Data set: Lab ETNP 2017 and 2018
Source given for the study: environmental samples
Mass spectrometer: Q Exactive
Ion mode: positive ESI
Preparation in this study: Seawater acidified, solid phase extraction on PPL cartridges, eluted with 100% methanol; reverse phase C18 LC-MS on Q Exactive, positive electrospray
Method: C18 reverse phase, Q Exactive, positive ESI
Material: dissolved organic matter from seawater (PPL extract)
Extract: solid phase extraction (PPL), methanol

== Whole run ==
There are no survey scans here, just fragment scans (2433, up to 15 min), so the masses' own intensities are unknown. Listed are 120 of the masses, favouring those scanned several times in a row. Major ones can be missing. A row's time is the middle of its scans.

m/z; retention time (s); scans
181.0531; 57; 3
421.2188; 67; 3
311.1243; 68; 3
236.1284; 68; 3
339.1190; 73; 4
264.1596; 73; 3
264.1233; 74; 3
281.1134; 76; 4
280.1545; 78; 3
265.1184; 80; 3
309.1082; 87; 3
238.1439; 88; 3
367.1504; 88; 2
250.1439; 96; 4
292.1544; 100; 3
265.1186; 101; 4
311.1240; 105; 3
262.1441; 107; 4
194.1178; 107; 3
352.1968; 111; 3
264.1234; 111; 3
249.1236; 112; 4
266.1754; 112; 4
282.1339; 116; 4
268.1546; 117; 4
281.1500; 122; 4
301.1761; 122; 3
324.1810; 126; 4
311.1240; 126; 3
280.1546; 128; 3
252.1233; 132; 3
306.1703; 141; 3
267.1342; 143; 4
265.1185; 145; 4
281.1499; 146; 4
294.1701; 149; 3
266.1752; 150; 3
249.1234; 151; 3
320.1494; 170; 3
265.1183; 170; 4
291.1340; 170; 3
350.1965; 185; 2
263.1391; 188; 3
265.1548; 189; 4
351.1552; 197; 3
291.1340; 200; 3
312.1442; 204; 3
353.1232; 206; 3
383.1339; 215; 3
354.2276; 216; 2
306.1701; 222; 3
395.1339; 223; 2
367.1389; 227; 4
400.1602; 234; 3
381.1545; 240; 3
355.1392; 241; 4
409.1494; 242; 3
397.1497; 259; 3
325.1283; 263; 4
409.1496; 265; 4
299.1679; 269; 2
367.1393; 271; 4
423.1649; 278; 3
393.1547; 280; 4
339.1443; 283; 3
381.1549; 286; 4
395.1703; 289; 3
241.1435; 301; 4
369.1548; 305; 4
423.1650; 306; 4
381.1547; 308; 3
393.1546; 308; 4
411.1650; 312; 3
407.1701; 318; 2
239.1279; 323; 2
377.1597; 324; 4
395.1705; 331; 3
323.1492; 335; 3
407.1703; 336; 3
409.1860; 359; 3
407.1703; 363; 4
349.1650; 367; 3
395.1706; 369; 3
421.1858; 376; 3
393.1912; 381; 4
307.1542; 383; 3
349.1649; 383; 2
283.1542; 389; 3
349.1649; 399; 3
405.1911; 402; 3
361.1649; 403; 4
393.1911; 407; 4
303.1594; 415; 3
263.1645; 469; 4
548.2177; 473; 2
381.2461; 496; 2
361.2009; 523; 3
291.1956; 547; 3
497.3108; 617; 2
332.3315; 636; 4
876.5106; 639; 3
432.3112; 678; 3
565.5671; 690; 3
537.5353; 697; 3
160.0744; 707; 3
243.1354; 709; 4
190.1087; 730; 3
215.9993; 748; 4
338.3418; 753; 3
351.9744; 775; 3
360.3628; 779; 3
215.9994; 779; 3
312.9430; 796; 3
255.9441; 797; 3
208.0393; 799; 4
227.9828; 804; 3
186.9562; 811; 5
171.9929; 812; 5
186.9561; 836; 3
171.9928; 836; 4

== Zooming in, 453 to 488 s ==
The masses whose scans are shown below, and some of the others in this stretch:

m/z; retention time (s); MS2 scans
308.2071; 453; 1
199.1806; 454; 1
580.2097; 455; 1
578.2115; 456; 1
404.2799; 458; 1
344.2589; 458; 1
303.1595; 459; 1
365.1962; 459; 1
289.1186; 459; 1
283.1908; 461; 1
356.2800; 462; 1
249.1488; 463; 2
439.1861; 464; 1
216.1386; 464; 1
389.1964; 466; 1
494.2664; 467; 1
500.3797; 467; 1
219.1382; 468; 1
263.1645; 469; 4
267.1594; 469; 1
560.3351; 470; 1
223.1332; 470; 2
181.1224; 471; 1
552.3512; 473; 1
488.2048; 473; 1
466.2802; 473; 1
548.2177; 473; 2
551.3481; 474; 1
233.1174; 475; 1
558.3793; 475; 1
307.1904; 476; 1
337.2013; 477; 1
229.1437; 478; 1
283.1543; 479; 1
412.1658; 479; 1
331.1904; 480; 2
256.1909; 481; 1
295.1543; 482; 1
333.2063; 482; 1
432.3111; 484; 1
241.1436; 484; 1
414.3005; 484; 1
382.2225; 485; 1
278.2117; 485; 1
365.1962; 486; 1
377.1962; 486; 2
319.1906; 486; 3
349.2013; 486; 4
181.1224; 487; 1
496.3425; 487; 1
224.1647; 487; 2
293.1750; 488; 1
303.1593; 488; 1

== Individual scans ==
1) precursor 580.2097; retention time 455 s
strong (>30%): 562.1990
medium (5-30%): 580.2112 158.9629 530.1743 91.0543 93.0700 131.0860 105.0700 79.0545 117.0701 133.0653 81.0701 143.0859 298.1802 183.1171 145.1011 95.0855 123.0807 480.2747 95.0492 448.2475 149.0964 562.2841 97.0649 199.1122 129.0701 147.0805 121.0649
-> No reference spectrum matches. Tentative formulas, best first: C31H35NO8P+, score 0.65. The first would be C31H34NO8P as [M+H]+. Under C31H35NO8P+: peaks explained: 562.1990 C31H33NO7P+, 530.1743 C30H29NO6P+, 448.2475 C28H34NO4+, 298.1802 C19H24NO2+, 199.1122 C14H15O+, 183.1171 C14H15+, 149.0964 C10H13O+, 147.0805 C10H11O+, 143.0859 C11H11+, 133.0653 C9H9O+, 131.0860 C10H11+, 129.0701 C10H9+, 123.0807 C8H11O+, 121.0649 C8H9O+, 117.0701 C9H9+, 105.0700 C8H9+, 97.0649 C6H9O+, 95.0855 C7H11+, 95.0492 C6H7O+, 93.0700 C7H9+, 91.0543 C7H7+, 81.0701 C6H9+, 79.0545 C6H7+. Neutral losses: H2O to 562.1990.

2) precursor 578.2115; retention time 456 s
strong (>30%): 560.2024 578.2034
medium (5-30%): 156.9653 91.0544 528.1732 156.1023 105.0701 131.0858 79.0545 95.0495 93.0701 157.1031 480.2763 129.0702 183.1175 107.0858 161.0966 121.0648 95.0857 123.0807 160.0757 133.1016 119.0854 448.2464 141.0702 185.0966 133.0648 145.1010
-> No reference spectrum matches. Formula: undetermined. Neutral losses: H2O to 560.2024. Low-mass fragments fit 156.1023 C8H14NO2+, 141.0702 C11H9+, 131.0858 C10H11+, 129.0702 C10H9+, 123.0807 C8H11O+, 121.0648 C8H9O+, 119.0854 C9H11+, 107.0858 C8H11+, 105.0701 C8H9+, 95.0857 C7H11+, 95.0495 C6H7O+, 93.0701 C7H9+, 91.0544 C7H7+, 79.0545 C6H7+.

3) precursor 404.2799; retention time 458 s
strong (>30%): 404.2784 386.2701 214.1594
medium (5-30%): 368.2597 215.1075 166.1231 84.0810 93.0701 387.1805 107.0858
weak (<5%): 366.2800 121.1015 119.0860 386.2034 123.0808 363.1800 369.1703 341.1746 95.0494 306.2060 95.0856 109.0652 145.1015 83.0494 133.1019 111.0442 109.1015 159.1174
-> Likely formula C24H37NO4 ([M+H]+, ion C24H38NO4+).
Peak formulas, by exact mass: m/z 404.2784 C24H38NO4+ (precursor); m/z 386.2701 C24H36NO3+ (loss of H2O); m/z 368.2597 C24H34NO2+ (loss of 2 H2O); m/z 215.1075 C14H15O2+; m/z 214.1594 C15H20N+; m/z 166.1231 C10H16NO+; m/z 119.0860 C9H11+; m/z 107.0858 C8H11+; m/z 93.0701 C7H9+; m/z 84.0810 C5H10N+

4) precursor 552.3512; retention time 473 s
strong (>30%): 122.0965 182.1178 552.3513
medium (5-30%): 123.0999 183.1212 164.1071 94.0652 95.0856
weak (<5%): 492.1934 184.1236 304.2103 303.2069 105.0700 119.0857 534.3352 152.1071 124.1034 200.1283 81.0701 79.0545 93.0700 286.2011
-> Likely formula C33H46N2O5 ([M+H]+, ion C33H47N2O5+). What was isolated is the M+1 isotope of that ion.

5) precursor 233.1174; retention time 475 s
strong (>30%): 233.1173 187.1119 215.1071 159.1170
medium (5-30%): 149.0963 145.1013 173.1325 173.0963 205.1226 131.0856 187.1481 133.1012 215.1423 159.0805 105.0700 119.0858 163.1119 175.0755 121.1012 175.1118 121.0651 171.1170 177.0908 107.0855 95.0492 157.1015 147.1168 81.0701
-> The ion is C14H17O3+.
Peak formulas, by exact mass: m/z 233.1173 C14H17O3+ (precursor); m/z 215.1071 C14H15O2+ (loss of H2O); m/z 205.1226 C13H17O2+ (loss of CO); m/z 187.1119 C13H15O+ (loss of CH2O2); m/z 177.0908 C11H13O2+ (loss of C3H4O); m/z 175.1118 C12H15O+ (loss of C2H2O2); m/z 175.0755 C11H11O2+ (loss of C3H6O); m/z 173.0963 C12H13O+ (loss of C2H4O2); m/z 171.1170 C13H15+ (loss of CH2O3); m/z 163.1119 C11H15O+ (loss of C3H2O2); m/z 159.1170 C12H15+ (loss of C2H2O3); m/z 159.0805 C11H11O+ (loss of C3H6O2); m/z 157.1015 C12H13+ (loss of C2H4O3); m/z 149.0963 C10H13O+ (loss of C4H4O2); m/z 147.1168 C11H15+ (loss of C3H2O3); m/z 131.0856 C10H11+; m/z 121.0651 C8H9O+; m/z 119.0858 C9H11+; m/z 107.0855 C8H11+; m/z 105.0700 C8H9+; m/z 95.0492 C6H7O+; m/z 81.0701 C6H9+

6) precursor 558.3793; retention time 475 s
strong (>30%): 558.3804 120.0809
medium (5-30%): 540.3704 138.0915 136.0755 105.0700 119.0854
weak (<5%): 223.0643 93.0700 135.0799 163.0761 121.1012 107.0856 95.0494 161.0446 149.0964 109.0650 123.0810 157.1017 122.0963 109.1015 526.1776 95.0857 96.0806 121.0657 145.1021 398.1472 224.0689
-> Tentative composition C33H52NO6+.
Peak formulas, by exact mass: m/z 558.3804 C33H52NO6+ (precursor); m/z 540.3704 C33H50NO5+ (loss of H2O); m/z 163.0761 C10H11O2+; m/z 161.0446 C6H9O5+; m/z 157.1017 C12H13+; m/z 149.0964 C10H13O+; m/z 138.0915 C8H12NO+; m/z 136.0755 C8H10NO+; m/z 135.0799 C9H11O+; m/z 123.0810 C8H11O+; m/z 122.0963 C8H12N+; m/z 121.0657 C8H9O+; m/z 120.0809 C8H10N+; m/z 119.0854 C9H11+; m/z 109.1015 C8H13+; m/z 109.0650 C7H9O+; m/z 107.0856 C8H11+; m/z 105.0700 C8H9+; m/z 96.0806 C6H10N+; m/z 95.0857 C7H11+; m/z 95.0494 C6H7O+; m/z 93.0700 C7H9+

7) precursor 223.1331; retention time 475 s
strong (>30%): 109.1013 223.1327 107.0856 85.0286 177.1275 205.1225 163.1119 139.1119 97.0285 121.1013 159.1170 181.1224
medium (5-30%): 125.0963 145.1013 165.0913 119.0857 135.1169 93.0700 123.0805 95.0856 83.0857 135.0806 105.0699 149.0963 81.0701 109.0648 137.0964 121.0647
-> The ion is C13H19O3+.
Peak formulas, by exact mass: m/z 223.1327 C13H19O3+ (precursor); m/z 205.1225 C13H17O2+ (loss of H2O); m/z 181.1224 C11H17O2+ (loss of C2H2O); m/z 177.1275 C12H17O+ (loss of CH2O2); m/z 165.0913 C10H13O2+ (loss of C3H6O); m/z 163.1119 C11H15O+ (loss of C2H4O2); m/z 159.1170 C12H15+ (loss of CH2O2 + H2O); m/z 149.0963 C10H13O+ (loss of C3H6O2); m/z 139.1119 C9H15O+ (loss of C4H4O2); m/z 137.0964 C9H13O+ (loss of C4H6O2); m/z 135.1169 C10H15+ (loss of C3H4O3); m/z 135.0806 C9H11O+ (loss of C4H8O2); m/z 125.0963 C8H13O+ (loss of C5H6O2); m/z 123.0805 C8H11O+; m/z 121.0647 C8H9O+; m/z 119.0857 C9H11+; m/z 109.1013 C8H13+; m/z 109.0648 C7H9O+; m/z 107.0856 C8H11+; m/z 105.0699 C8H9+; m/z 97.0285 C5H5O2+; m/z 95.0856 C7H11+; m/z 93.0700 C7H9+; m/z 85.0286 C4H5O2+; m/z 83.0857 C6H11+; m/z 81.0701 C6H9+

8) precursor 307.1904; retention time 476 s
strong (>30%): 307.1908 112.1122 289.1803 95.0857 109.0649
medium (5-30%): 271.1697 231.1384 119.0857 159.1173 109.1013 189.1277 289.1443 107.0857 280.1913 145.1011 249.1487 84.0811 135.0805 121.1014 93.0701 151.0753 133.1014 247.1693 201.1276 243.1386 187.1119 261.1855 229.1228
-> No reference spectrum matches. Formula: undetermined. Neutral losses: H2O to 289.1803, 2 H2O to 271.1697, CH2O2 to 261.1855, C2H4O2 to 247.1693. Low-mass fragments fit 159.1173 C12H15+, 135.0805 C9H11O+, 119.0857 C9H11+, 112.1122 C7H14N+, 109.1013 C8H13+, 109.0649 C7H9O+, 107.0857 C8H11+, 95.0857 C7H11+, 93.0701 C7H9+, 84.0811 C5H10N+.

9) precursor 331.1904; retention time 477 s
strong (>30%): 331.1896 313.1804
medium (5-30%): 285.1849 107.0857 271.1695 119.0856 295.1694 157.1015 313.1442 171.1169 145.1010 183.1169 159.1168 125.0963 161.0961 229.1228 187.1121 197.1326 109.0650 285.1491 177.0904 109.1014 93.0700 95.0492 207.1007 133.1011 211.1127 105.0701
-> The ion is C20H27O4+.
Peak formulas, by exact mass: m/z 331.1896 C20H27O4+ (precursor); m/z 313.1804 C20H25O3+ (loss of H2O); m/z 295.1694 C20H23O2+ (loss of 2 H2O); m/z 285.1849 C19H25O2+ (loss of CH2O2); m/z 285.1491 C18H21O3+ (loss of C2H6O); m/z 271.1695 C18H23O2+ (loss of C2H4O2); m/z 229.1228 C15H17O2+; m/z 211.1127 C15H15O+; m/z 197.1326 C15H17+; m/z 187.1121 C13H15O+; m/z 183.1169 C14H15+; m/z 177.0904 C11H13O2+; m/z 171.1169 C13H15+; m/z 161.0961 C11H13O+; m/z 159.1168 C12H15+; m/z 157.1015 C12H13+; m/z 125.0963 C8H13O+; m/z 119.0856 C9H11+; m/z 109.1014 C8H13+; m/z 109.0650 C7H9O+; m/z 107.0857 C8H11+; m/z 105.0701 C8H9+; m/z 95.0492 C6H7O+; m/z 93.0700 C7H9+

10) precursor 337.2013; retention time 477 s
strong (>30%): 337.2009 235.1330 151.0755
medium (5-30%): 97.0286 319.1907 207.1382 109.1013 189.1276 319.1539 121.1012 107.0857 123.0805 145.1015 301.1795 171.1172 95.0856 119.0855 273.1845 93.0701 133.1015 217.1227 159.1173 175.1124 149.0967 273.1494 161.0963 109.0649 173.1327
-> The ion is C19H29O5+.
Peak formulas, by exact mass: m/z 337.2009 C19H29O5+ (precursor); m/z 319.1907 C19H27O4+ (loss of H2O); m/z 301.1795 C19H25O3+ (loss of 2 H2O); m/z 273.1845 C18H25O2+ (loss of CH2O2 + H2O); m/z 273.1494 C17H21O3+; m/z 235.1330 C14H19O3+; m/z 217.1227 C14H17O2+; m/z 207.1382 C13H19O2+; m/z 189.1276 C13H17O+; m/z 175.1124 C12H15O+; m/z 173.1327 C13H17+; m/z 171.1172 C13H15+; m/z 161.0963 C11H13O+; m/z 159.1173 C12H15+; m/z 151.0755 C9H11O2+; m/z 149.0967 C10H13O+; m/z 123.0805 C8H11O+; m/z 119.0855 C9H11+; m/z 109.1013 C8H13+; m/z 109.0649 C7H9O+; m/z 107.0857 C8H11+; m/z 97.0286 C5H5O2+; m/z 95.0856 C7H11+; m/z 93.0701 C7H9+

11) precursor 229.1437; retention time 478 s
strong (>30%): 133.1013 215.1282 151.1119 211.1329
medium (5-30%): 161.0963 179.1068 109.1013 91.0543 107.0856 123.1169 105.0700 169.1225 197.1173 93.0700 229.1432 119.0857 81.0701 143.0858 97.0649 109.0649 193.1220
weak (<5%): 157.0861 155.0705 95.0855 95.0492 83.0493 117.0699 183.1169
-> Likely formula C12H20O4 ([M+H]+, ion C12H21O4+).
Peak formulas, by exact mass: m/z 229.1432 C12H21O4+ (precursor); m/z 215.1282 C11H19O4+ (loss of CH2); m/z 211.1329 C12H19O3+ (loss of H2O); m/z 197.1173 C11H17O3+ (loss of CH4O); m/z 193.1220 C12H17O2+ (loss of 2 H2O); m/z 179.1068 C11H15O2+; m/z 169.1225 C10H17O2+ (loss of C2H4O2); m/z 161.0963 C11H13O+; m/z 157.0861 C8H13O3+ (loss of C4H8O); m/z 155.0705 C8H11O3+ (loss of C4H10O); m/z 151.1119 C10H15O+ (loss of C2H6O3); m/z 143.0858 C11H11+; m/z 123.1169 C9H15+; m/z 119.0857 C9H11+; m/z 109.1013 C8H13+; m/z 109.0649 C7H9O+; m/z 107.0856 C8H11+; m/z 105.0700 C8H9+; m/z 97.0649 C6H9O+; m/z 93.0700 C7H9+; m/z 91.0543 C7H7+; m/z 81.0701 C6H9+

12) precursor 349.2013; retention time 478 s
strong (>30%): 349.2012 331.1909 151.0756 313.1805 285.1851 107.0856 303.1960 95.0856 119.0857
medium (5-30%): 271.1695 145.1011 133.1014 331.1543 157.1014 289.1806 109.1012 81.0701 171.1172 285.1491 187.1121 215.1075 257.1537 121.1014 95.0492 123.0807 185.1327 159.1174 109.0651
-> The ion is C20H29O5+.
Peak formulas, by exact mass: m/z 349.2012 C20H29O5+ (precursor); m/z 331.1909 C20H27O4+ (loss of H2O); m/z 313.1805 C20H25O3+ (loss of 2 H2O); m/z 303.1960 C19H27O3+ (loss of CH2O2); m/z 289.1806 C18H25O3+ (loss of C2H4O2); m/z 285.1851 C19H25O2+ (loss of CH2O2 + H2O); m/z 285.1491 C18H21O3+; m/z 271.1695 C18H23O2+ (loss of C2H6O3); m/z 257.1537 C17H21O2+ (loss of C3H8O3); m/z 215.1075 C14H15O2+; m/z 187.1121 C13H15O+; m/z 185.1327 C14H17+; m/z 171.1172 C13H15+; m/z 159.1174 C12H15+; m/z 157.1014 C12H13+; m/z 151.0756 C9H11O2+; m/z 123.0807 C8H11O+; m/z 119.0857 C9H11+; m/z 109.1012 C8H13+; m/z 109.0651 C7H9O+; m/z 107.0856 C8H11+; m/z 95.0856 C7H11+; m/z 95.0492 C6H7O+; m/z 81.0701 C6H9+

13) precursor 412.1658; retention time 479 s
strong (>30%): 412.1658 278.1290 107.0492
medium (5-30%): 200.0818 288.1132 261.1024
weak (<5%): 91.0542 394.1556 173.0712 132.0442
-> Putatively Coelenteramide (C25H21N3O3, [M+H]+): OC(Cc1ccc(O)cc1)=Nc1ncc(-c2ccc(O)cc2)nc1Cc1ccccc1. (Benzene and substituted derivatives).
Peak formulas, by exact mass: m/z 412.1658 C25H22N3O3+ (precursor); m/z 394.1556 C25H20N3O2+ (loss of H2O); m/z 288.1132 C18H14N3O+; m/z 278.1290 C17H16N3O+; m/z 261.1024 C17H13N2O+; m/z 200.0818 C11H10N3O+; m/z 107.0492 C7H7O+ hydroxybenzyl; m/z 91.0542 C7H7+ benzyl/tropylium

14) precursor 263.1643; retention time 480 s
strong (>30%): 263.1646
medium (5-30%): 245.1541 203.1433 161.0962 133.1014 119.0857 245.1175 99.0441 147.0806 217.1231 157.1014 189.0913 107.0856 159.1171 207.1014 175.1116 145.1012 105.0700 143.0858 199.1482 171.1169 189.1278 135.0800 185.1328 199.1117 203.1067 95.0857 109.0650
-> The ion is C16H23O3+.
Peak formulas, by exact mass: m/z 263.1646 C16H23O3+ (precursor); m/z 245.1541 C16H21O2+ (loss of H2O); m/z 217.1231 C14H17O2+ (loss of C2H6O); m/z 207.1014 C12H15O3+ (loss of C4H8); m/z 203.1433 C14H19O+ (loss of C2H4O2); m/z 203.1067 C13H15O2+ (loss of C3H8O); m/z 199.1482 C15H19+ (loss of CH2O2 + H2O); m/z 199.1117 C14H15O+; m/z 189.1278 C13H17O+ (loss of C3H6O2); m/z 189.0913 C12H13O2+ (loss of C4H10O); m/z 185.1328 C14H17+ (loss of C2H6O3); m/z 175.1116 C12H15O+ (loss of C4H8O2); m/z 171.1169 C13H15+ (loss of C3H8O3); m/z 161.0962 C11H13O+; m/z 159.1171 C12H15+; m/z 157.1014 C12H13+; m/z 147.0806 C10H11O+; m/z 143.0858 C11H11+; m/z 135.0800 C9H11O+; m/z 119.0857 C9H11+; m/z 109.0650 C7H9O+; m/z 107.0856 C8H11+; m/z 105.0700 C8H9+; m/z 99.0441 C5H7O2+; m/z 95.0857 C7H11+

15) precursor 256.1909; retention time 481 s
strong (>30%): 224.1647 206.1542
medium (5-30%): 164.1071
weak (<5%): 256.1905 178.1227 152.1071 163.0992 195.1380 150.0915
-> Likely formula C14H25NO3 ([M+H]+, ion C14H26NO3+).
Peak formulas, by exact mass: m/z 256.1905 C14H26NO3+ (precursor); m/z 224.1647 C13H22NO2+ (loss of CH4O); m/z 206.1542 C13H20NO+

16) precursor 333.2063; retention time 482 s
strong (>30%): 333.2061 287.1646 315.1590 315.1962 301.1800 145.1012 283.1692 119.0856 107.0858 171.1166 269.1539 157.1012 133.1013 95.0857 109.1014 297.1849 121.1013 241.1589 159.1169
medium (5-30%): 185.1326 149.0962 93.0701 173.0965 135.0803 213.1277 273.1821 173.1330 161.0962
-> The ion is C20H29O4+.
Peak formulas, by exact mass: m/z 333.2061 C20H29O4+ (precursor); m/z 315.1962 C20H27O3+ (loss of H2O); m/z 301.1800 C19H25O3+ (loss of CH4O); m/z 297.1849 C20H25O2+ (loss of 2 H2O); m/z 287.1646 C18H23O3+ (loss of C2H6O); m/z 283.1692 C19H23O2+; m/z 269.1539 C18H21O2+; m/z 241.1589 C17H21O+ (loss of C3H8O3); m/z 213.1277 C15H17O+; m/z 185.1326 C14H17+; m/z 173.1330 C13H17+; m/z 173.0965 C12H13O+; m/z 171.1166 C13H15+; m/z 161.0962 C11H13O+; m/z 159.1169 C12H15+; m/z 157.1012 C12H13+; m/z 149.0962 C10H13O+; m/z 135.0803 C9H11O+; m/z 119.0856 C9H11+; m/z 109.1014 C8H13+; m/z 107.0858 C8H11+; m/z 95.0857 C7H11+; m/z 93.0701 C7H9+

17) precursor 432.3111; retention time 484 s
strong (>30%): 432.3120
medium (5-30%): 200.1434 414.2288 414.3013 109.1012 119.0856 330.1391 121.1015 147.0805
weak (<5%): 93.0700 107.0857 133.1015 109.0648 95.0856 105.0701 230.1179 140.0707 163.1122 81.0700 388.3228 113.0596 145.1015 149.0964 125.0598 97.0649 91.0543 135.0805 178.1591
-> The ion is C26H42NO4+.
Peak formulas, by exact mass: m/z 432.3120 C26H42NO4+ (precursor); m/z 414.3013 C26H40NO3+ (loss of H2O); m/z 388.3228 C25H42NO2+ (loss of CO2); m/z 230.1179 C14H16NO2+; m/z 200.1434 C14H18N+; m/z 178.1591 C12H20N+; m/z 163.1122 C11H15O+; m/z 149.0964 C10H13O+; m/z 147.0805 C10H11O+; m/z 140.0707 C7H10NO2+; m/z 135.0805 C9H11O+; m/z 125.0598 C7H9O2+; m/z 119.0856 C9H11+; m/z 113.0596 C6H9O2+; m/z 109.1012 C8H13+; m/z 109.0648 C7H9O+; m/z 107.0857 C8H11+; m/z 105.0701 C8H9+; m/z 97.0649 C6H9O+; m/z 95.0856 C7H11+; m/z 93.0700 C7H9+; m/z 91.0543 C7H7+; m/z 81.0700 C6H9+

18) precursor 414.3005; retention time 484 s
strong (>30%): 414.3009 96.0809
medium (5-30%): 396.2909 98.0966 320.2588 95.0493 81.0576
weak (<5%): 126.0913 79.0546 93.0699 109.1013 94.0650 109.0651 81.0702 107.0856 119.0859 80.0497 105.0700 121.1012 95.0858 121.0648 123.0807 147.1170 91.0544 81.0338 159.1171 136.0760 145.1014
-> The ion is C26H40NO3+.
Peak formulas, by exact mass: m/z 414.3009 C26H40NO3+ (precursor); m/z 396.2909 C26H38NO2+ (loss of H2O); m/z 320.2588 C20H34NO2+ (loss of C6H6O); m/z 126.0913 C7H12NO+; m/z 98.0966 C6H12N+; m/z 96.0809 C6H10N+; m/z 95.0493 C6H7O+; m/z 93.0699 C7H9+; m/z 79.0546 C6H7+

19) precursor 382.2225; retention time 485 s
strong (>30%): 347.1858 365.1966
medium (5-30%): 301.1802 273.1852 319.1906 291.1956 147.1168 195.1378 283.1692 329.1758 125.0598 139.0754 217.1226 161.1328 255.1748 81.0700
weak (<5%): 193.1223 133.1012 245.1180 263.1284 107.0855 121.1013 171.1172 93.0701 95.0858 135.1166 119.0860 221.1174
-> Likely formula C20H28O6 ([M+NH4]+, ion C20H32NO6+).
Peak formulas, by exact mass: m/z 365.1966 C20H29O6+ (loss of NH3); m/z 347.1858 C20H27O5+ (loss of H2O + NH3); m/z 329.1758 C20H25O4+ (loss of 2 H2O + NH3); m/z 319.1906 C19H27O4+ (loss of CH5NO2); m/z 301.1802 C19H25O3+; m/z 291.1956 C18H27O3+ (loss of C2H5NO3); m/z 283.1692 C19H23O2+; m/z 273.1852 C18H25O2+; m/z 255.1748 C18H23O+; m/z 217.1226 C14H17O2+; m/z 195.1378 C12H19O2+; m/z 193.1223 C12H17O2+; m/z 161.1328 C12H17+; m/z 147.1168 C11H15+; m/z 139.0754 C8H11O2+; m/z 125.0598 C7H9O2+; m/z 81.0700 C6H9+

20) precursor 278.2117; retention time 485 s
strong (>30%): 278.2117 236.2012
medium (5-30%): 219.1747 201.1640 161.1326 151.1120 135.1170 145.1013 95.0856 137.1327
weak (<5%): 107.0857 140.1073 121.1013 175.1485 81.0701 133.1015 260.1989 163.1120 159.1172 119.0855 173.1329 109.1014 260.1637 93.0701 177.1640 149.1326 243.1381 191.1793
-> Likely formula C17H27NO2 ([M+H]+, ion C17H28NO2+).
Peak formulas, by exact mass: m/z 278.2117 C17H28NO2+ (precursor); m/z 236.2012 C15H26NO+ (loss of C2H2O); m/z 219.1747 C15H23O+ (loss of C2H5NO); m/z 201.1640 C15H21+ (loss of C2H7NO2); m/z 191.1793 C14H23+ (loss of C3H5NO2); m/z 177.1640 C13H21+; m/z 175.1485 C13H19+; m/z 173.1329 C13H17+; m/z 163.1120 C11H15O+; m/z 161.1326 C12H17+; m/z 159.1172 C12H15+; m/z 151.1120 C10H15O+; m/z 149.1326 C11H17+; m/z 140.1073 C8H14NO+; m/z 137.1327 C10H17+; m/z 135.1170 C10H15+; m/z 119.0855 C9H11+; m/z 109.1014 C8H13+; m/z 107.0857 C8H11+; m/z 95.0856 C7H11+; m/z 93.0701 C7H9+; m/z 81.0701 C6H9+

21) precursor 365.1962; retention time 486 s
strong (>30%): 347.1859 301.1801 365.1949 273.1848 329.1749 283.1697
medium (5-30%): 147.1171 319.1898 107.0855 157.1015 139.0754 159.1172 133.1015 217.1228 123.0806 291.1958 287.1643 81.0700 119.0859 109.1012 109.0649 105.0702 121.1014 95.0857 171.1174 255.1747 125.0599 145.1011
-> Comes out with scan 19, and together they fit one molecule, C20H28O6, as [M+NH4]+ there and [M+H]+ here. That would make the ion C20H29O6+.
Peak formulas, by exact mass: m/z 365.1949 C20H29O6+ (precursor); m/z 347.1859 C20H27O5+ (loss of H2O); m/z 329.1749 C20H25O4+ (loss of 2 H2O); m/z 319.1898 C19H27O4+ (loss of CH2O2); m/z 301.1801 C19H25O3+ (loss of CH2O2 + H2O); m/z 291.1958 C18H27O3+ (loss of C2H2O3); m/z 287.1643 C18H23O3+ (loss of C2H6O3); m/z 283.1697 C19H23O2+; m/z 273.1848 C18H25O2+ (loss of C2H4O4); m/z 255.1747 C18H23O+; m/z 217.1228 C14H17O2+; m/z 171.1174 C13H15+; m/z 159.1172 C12H15+; m/z 157.1015 C12H13+; m/z 147.1171 C11H15+; m/z 139.0754 C8H11O2+; m/z 125.0599 C7H9O2+; m/z 123.0806 C8H11O+; m/z 119.0859 C9H11+; m/z 109.1012 C8H13+; m/z 109.0649 C7H9O+; m/z 107.0855 C8H11+; m/z 105.0702 C8H9+; m/z 95.0857 C7H11+; m/z 81.0700 C6H9+

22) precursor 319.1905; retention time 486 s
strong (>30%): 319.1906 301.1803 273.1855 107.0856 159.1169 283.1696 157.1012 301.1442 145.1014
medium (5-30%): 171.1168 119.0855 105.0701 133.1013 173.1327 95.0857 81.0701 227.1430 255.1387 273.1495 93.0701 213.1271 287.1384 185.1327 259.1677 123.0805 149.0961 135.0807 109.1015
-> Level 3: related to the [M+H]+ ion of parthenolide, C=C1C(=O)OC2C1CCC(C)=CCCC1(C)OC21, with +C4H6O (+70.0419 Da). 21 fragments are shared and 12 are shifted. Formula C19H26O4, [M+H]+. The formula is firmer than the structure.
Peak formulas, by exact mass: m/z 319.1906 C19H27O4+ (precursor); m/z 301.1803 C19H25O3+ (loss of H2O); m/z 283.1696 C19H23O2+ (loss of 2 H2O); m/z 273.1855 C18H25O2+ (loss of CH2O2); m/z 273.1495 C17H21O3+ (loss of C2H6O); m/z 227.1430 C16H19O+ (loss of C3H8O3); m/z 213.1271 C15H17O+; m/z 185.1327 C14H17+; m/z 171.1168 C13H15+; m/z 159.1169 C12H15+; m/z 157.1012 C12H13+; m/z 149.0961 C10H13O+; m/z 123.0805 C8H11O+; m/z 119.0855 C9H11+; m/z 109.1015 C8H13+; m/z 107.0856 C8H11+; m/z 105.0701 C8H9+; m/z 95.0857 C7H11+; m/z 93.0701 C7H9+; m/z 81.0701 C6H9+

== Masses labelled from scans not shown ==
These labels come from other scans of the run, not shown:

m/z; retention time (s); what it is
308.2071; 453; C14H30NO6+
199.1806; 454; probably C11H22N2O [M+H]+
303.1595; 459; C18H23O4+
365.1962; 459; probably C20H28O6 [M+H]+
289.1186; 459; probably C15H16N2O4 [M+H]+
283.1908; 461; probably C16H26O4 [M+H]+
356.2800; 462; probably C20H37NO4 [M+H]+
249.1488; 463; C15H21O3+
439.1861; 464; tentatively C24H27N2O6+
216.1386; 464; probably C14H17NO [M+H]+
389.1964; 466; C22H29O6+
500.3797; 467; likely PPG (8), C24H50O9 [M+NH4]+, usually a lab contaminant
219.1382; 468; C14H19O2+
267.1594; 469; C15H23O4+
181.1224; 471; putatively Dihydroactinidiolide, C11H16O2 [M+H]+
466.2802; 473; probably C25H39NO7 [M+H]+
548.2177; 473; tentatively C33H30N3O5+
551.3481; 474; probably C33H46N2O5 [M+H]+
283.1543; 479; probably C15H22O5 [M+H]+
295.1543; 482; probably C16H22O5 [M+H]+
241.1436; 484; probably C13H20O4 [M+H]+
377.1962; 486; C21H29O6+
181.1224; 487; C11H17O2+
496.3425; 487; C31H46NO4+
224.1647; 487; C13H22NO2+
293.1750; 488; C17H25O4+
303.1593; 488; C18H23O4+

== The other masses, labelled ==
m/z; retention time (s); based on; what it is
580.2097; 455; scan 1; not assigned
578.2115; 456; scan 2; not assigned
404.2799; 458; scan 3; probably C24H37NO4 [M+H]+
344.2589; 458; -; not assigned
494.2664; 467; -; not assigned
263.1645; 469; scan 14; C16H23O3+
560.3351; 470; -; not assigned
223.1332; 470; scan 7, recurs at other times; C13H19O3+ (perhaps background, or a peak's tail)
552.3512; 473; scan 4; perhaps an isotope peak of C33H47N2O5+
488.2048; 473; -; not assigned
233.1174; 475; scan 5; C14H17O3+
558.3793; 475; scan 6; tentatively C33H52NO6+
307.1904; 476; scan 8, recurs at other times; not assigned (perhaps background, or a peak's tail)
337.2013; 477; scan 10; C19H29O5+
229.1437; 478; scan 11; probably C12H20O4 [M+H]+
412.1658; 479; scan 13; putatively Coelenteramide, C25H21N3O3 [M+H]+
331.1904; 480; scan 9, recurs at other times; C20H27O4+ (perhaps background, or a peak's tail)
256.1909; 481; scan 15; probably C14H25NO3 [M+H]+
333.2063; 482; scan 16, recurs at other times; C20H29O4+ (perhaps background, or a peak's tail)
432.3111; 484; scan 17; C26H42NO4+
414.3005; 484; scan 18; C26H40NO3+
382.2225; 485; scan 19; probably C20H28O6 [M+NH4]+
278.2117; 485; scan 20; probably C17H27NO2 [M+H]+
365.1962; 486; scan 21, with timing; probably [M+H]+ of the molecule that gives 382.2225 (C20H28O6)
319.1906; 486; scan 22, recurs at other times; probably C19H26O4 [M+H]+ (perhaps background, or a peak's tail)
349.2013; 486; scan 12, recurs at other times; C20H29O5+ (perhaps background, or a peak's tail)

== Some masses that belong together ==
- At 485 s, 2 masses probably come from one molecule, C20H28O6: 382.2225 [M+NH4]+ and 365.1962 [M+H]+.